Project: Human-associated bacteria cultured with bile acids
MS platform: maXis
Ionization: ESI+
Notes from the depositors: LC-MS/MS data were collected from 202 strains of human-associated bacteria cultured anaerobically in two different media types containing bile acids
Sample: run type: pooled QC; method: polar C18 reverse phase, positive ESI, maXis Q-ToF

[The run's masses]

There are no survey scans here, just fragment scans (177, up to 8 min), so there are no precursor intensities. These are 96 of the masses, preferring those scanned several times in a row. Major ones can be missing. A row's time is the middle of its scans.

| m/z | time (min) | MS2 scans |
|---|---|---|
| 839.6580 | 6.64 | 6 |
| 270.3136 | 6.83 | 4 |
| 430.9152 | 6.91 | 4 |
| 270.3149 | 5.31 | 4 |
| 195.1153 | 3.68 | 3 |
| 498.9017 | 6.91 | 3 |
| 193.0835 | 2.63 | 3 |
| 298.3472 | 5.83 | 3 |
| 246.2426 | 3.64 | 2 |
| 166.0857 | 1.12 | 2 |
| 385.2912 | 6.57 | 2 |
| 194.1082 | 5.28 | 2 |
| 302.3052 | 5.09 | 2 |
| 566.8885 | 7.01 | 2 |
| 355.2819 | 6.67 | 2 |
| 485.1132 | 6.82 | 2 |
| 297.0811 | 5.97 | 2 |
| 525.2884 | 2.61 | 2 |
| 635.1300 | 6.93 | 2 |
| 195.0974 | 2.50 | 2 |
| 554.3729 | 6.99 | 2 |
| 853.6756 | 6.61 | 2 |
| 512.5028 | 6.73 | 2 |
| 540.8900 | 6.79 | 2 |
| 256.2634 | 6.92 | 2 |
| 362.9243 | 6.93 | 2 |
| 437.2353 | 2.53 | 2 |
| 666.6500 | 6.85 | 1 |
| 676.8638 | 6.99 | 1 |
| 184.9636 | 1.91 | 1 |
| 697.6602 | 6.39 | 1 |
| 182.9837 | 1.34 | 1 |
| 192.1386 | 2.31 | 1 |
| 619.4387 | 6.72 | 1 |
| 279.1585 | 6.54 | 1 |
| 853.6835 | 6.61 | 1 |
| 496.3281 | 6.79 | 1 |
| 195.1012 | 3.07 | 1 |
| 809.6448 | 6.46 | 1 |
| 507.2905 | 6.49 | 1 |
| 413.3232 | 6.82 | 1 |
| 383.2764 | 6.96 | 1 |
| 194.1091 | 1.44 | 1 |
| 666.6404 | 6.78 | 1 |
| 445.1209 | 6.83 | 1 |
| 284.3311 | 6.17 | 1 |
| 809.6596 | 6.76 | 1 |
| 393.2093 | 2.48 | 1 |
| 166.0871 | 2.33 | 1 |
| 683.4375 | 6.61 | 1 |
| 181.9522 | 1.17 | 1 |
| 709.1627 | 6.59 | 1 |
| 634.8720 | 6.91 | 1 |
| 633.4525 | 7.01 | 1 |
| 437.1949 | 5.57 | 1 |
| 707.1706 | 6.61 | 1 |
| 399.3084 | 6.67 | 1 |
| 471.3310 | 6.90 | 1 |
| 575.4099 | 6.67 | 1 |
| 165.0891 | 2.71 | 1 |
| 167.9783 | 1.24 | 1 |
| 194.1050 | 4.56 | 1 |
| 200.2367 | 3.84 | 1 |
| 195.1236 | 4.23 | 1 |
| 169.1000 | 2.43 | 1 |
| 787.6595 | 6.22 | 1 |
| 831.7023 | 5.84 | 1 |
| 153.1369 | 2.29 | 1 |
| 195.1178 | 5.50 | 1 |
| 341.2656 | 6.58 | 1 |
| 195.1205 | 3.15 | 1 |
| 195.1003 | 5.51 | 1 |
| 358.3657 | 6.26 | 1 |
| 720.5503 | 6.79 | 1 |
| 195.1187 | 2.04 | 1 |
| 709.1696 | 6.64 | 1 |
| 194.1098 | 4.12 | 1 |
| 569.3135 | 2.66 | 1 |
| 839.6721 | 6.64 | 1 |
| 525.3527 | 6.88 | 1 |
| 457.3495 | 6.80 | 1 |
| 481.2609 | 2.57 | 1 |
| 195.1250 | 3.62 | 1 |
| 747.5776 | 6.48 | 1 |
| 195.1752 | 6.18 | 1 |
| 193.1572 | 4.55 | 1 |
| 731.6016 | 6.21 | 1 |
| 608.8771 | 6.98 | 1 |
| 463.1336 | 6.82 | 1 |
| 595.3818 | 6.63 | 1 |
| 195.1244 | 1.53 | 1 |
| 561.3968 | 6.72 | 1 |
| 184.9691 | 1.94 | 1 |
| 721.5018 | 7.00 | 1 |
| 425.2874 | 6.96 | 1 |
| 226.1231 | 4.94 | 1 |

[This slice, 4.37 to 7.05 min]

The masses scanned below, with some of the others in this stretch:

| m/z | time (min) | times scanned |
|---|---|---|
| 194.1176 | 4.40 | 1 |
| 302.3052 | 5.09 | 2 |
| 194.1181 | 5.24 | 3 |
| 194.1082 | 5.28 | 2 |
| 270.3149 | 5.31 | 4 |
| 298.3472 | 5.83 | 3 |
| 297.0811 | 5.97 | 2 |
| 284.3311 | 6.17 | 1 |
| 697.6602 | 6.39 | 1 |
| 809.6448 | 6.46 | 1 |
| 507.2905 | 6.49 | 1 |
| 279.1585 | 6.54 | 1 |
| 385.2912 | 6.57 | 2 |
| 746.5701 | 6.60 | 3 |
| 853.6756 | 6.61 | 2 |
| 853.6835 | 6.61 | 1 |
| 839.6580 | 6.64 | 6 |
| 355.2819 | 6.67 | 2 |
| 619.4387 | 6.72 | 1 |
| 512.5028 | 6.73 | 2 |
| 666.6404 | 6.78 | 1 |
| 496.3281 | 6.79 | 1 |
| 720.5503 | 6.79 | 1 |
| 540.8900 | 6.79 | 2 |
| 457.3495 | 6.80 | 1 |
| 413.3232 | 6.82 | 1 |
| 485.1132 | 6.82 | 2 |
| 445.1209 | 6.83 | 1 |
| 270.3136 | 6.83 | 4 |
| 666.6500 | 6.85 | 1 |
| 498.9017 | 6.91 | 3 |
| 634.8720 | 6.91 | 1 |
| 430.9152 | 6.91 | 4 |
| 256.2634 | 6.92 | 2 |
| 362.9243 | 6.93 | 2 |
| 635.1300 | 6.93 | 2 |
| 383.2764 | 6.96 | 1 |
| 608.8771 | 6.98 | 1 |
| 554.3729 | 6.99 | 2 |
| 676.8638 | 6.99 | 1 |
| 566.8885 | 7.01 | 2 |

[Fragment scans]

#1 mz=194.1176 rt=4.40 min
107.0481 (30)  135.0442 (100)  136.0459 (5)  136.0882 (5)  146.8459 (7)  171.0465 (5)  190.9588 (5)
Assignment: The ion is C11H16NO2+. Estimated probability 0.99.
Fragment ions:
  135.0442 = C8H7O2+ (loss of C3H9N)
  107.0481 = C7H7O+ (loss of C4H9NO)

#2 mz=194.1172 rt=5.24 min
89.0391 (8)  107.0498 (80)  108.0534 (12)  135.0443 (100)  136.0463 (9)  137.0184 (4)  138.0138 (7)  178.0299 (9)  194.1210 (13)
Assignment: The ion is C11H16NO2+. Estimated probability 1.00.
Chance of each structure:
  0.14 (4-carboxyphenyl)methyl-trimethylazanium, C[N+](C)(C)Cc1ccc(C(=O)O)cc1 as [M]+
  0.03 2-phenyl-2-(trimethylazaniumyl)acetate, C[N+](C)(C)C(C(=O)[O-])c1ccccc1 as [M+H]+
  0.03 C[N+](C)(C)CC(=O)c1ccc(O)cc1 as [M]+ (in silico)
  0.80 none of these
Fragment ions:
  135.0443 = C8H7O2+ (loss of C3H9N)
  107.0498 = C7H7O+ (loss of C4H9NO)
  89.0391 = C7H5+

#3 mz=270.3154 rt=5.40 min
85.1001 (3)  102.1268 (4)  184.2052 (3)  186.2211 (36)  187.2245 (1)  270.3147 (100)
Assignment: The ion is C18H40N+. Estimated probability 1.00. Class: Organonitrogen compounds.
Fragment ions:
  270.3147 = C18H40N+ (precursor)
  186.2211 = C12H28N+ (loss of C6H12)
  184.2052 = C12H26N+ (loss of C6H14)
  102.1268 = C6H16N+

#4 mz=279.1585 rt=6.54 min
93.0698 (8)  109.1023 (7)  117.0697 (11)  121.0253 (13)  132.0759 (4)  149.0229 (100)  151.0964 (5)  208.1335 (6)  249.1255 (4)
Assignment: C16H23O4+; most likely C16H22O4 as [M+H]+. No structure assigned. Estimated probability 0.95. Class: Benzene and substituted derivatives.
Chance of each structure for C16H22O4 [M+H]+:
  0.47 Dibutyl phthalate, CCCCOC(=O)c1ccccc1C(=O)OCCCC
  0.10 Diisobutyl phthalate, CC(C)COC(=O)c1ccccc1C(=O)OCC(C)C
  0.04 Octyl hydrogen phthalate, CCCCCCCCOC(=O)c1ccccc1C(=O)O
  0.39 none of these
Fragment ions:
  151.0964 = C6H15O4+
  149.0229 = C8H5O3+
  117.0697 = C9H9+
  93.0698 = C7H9+

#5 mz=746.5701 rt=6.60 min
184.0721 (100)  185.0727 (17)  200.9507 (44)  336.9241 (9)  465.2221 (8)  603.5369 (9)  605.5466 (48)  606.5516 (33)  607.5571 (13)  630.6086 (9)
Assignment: The ion is C41H81NO8P+. Estimated probability 1.00. Class: Glycerophospholipids.
Fragment ions:
  605.5466 = C39H73O4+
  603.5369 = C39H71O4+

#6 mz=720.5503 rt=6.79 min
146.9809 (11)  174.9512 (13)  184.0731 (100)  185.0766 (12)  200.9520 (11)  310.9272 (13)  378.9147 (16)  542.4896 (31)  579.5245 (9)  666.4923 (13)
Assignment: Ion formula probably C39H79NO8P+. Estimated probability 0.58.
Fragment ions:
  184.0731 = C5H15NO4P+

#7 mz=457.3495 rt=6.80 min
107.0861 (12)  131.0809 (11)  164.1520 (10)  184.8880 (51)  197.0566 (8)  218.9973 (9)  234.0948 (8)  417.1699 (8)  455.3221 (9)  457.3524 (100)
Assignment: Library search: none. No confident formula. Fragments with one fitting formula: 131.0809 C5H11N2O2+, 107.0861 C8H11+.

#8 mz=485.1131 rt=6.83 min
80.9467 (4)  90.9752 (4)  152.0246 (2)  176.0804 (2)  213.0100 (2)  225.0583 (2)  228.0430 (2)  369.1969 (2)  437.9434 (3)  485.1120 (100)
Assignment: Ion formula probably C23H21F3N2NaO3S+. This ion alone may not settle the call. Estimated probability 0.69.
Fragment ions:
  485.1120 = C23H21F3N2NaO3S+ (precursor)
  225.0583 = C11H13O3S+

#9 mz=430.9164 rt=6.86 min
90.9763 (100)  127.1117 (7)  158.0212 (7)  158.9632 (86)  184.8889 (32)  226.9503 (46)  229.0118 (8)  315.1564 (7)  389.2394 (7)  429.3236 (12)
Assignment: Likely salt cluster ion. Estimated probability 0.84.

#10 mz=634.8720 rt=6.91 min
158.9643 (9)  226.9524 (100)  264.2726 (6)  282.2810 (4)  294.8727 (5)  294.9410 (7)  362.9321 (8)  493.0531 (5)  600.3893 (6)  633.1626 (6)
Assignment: Likely salt cluster ion. This scan alone may not settle the call. Estimated probability 0.77.

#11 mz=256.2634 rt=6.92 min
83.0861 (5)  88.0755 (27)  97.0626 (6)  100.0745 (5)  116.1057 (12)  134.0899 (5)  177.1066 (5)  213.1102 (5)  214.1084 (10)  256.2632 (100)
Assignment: Ion formula probably C16H34NO+.

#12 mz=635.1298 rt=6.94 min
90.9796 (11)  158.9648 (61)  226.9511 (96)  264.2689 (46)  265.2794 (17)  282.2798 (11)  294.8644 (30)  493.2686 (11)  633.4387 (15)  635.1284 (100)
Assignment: Likely inorganic or metal-containing ion. This scan alone may not settle the call. Estimated probability 0.77.

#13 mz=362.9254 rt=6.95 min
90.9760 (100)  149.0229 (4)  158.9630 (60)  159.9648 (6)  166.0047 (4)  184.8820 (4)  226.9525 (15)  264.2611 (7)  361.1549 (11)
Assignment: Likely salt cluster ion. Estimated probability 0.80.

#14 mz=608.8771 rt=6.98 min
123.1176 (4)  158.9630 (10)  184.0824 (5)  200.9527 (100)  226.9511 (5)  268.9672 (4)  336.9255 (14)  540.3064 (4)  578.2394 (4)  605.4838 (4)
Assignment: Likely inorganic or metal-containing ion. Estimated probability 0.80.

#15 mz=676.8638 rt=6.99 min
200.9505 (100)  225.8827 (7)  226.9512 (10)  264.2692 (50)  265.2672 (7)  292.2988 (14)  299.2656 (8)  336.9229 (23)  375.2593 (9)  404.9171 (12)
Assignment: Likely inorganic or metal-containing ion. This scan alone may not settle the call. Estimated probability 0.78.

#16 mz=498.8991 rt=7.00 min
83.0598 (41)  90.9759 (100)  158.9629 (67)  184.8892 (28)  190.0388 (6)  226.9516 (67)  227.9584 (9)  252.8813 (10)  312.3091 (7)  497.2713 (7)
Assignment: Likely salt cluster ion. Estimated probability 0.96.

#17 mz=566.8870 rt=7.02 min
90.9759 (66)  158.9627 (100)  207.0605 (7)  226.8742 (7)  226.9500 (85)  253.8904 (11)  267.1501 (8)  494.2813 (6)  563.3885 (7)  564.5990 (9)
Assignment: Likely salt cluster ion. Estimated probability 0.80.

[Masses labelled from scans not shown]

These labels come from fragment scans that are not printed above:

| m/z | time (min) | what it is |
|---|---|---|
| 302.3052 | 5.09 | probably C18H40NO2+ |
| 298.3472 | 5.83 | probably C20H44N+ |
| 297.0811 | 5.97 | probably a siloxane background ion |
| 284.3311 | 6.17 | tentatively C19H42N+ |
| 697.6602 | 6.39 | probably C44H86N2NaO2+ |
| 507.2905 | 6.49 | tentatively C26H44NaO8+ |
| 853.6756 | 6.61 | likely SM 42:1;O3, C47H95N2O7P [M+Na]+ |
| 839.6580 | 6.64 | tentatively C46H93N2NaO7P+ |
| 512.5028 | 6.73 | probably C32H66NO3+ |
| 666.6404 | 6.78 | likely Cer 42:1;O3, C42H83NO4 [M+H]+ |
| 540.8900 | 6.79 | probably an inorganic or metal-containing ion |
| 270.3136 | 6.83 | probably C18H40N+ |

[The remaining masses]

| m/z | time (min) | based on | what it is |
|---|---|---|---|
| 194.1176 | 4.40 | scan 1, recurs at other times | C11H16NO2+ (perhaps background, or a peak's tail) |
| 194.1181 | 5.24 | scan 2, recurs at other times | C11H16NO2+ (perhaps background, or a peak's tail) |
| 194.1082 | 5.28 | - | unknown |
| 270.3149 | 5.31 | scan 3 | C18H40N+ |
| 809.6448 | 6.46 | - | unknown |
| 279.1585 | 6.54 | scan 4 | probably C16H22O4 [M+H]+ |
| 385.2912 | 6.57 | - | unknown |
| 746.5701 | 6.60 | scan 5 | C41H81NO8P+ |
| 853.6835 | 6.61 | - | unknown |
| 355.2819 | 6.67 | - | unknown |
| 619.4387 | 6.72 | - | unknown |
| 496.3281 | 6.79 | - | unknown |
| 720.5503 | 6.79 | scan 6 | tentatively C39H79NO8P+ |
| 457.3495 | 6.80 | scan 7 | unknown |
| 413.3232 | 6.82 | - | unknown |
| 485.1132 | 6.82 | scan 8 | tentatively C23H21F3N2NaO3S+ |
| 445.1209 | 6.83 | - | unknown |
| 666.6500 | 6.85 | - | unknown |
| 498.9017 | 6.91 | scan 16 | probably a salt cluster ion |
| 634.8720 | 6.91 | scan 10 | probably a salt cluster ion |
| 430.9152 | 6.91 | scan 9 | probably a salt cluster ion |
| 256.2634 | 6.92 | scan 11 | tentatively C16H34NO+ |
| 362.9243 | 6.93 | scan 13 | probably a salt cluster ion |
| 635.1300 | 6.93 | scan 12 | probably an inorganic or metal-containing ion |
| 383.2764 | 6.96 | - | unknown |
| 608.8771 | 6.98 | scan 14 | probably an inorganic or metal-containing ion |
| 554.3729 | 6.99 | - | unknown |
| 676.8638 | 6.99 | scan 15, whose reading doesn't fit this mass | unknown |
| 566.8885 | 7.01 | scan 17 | probably a salt cluster ion |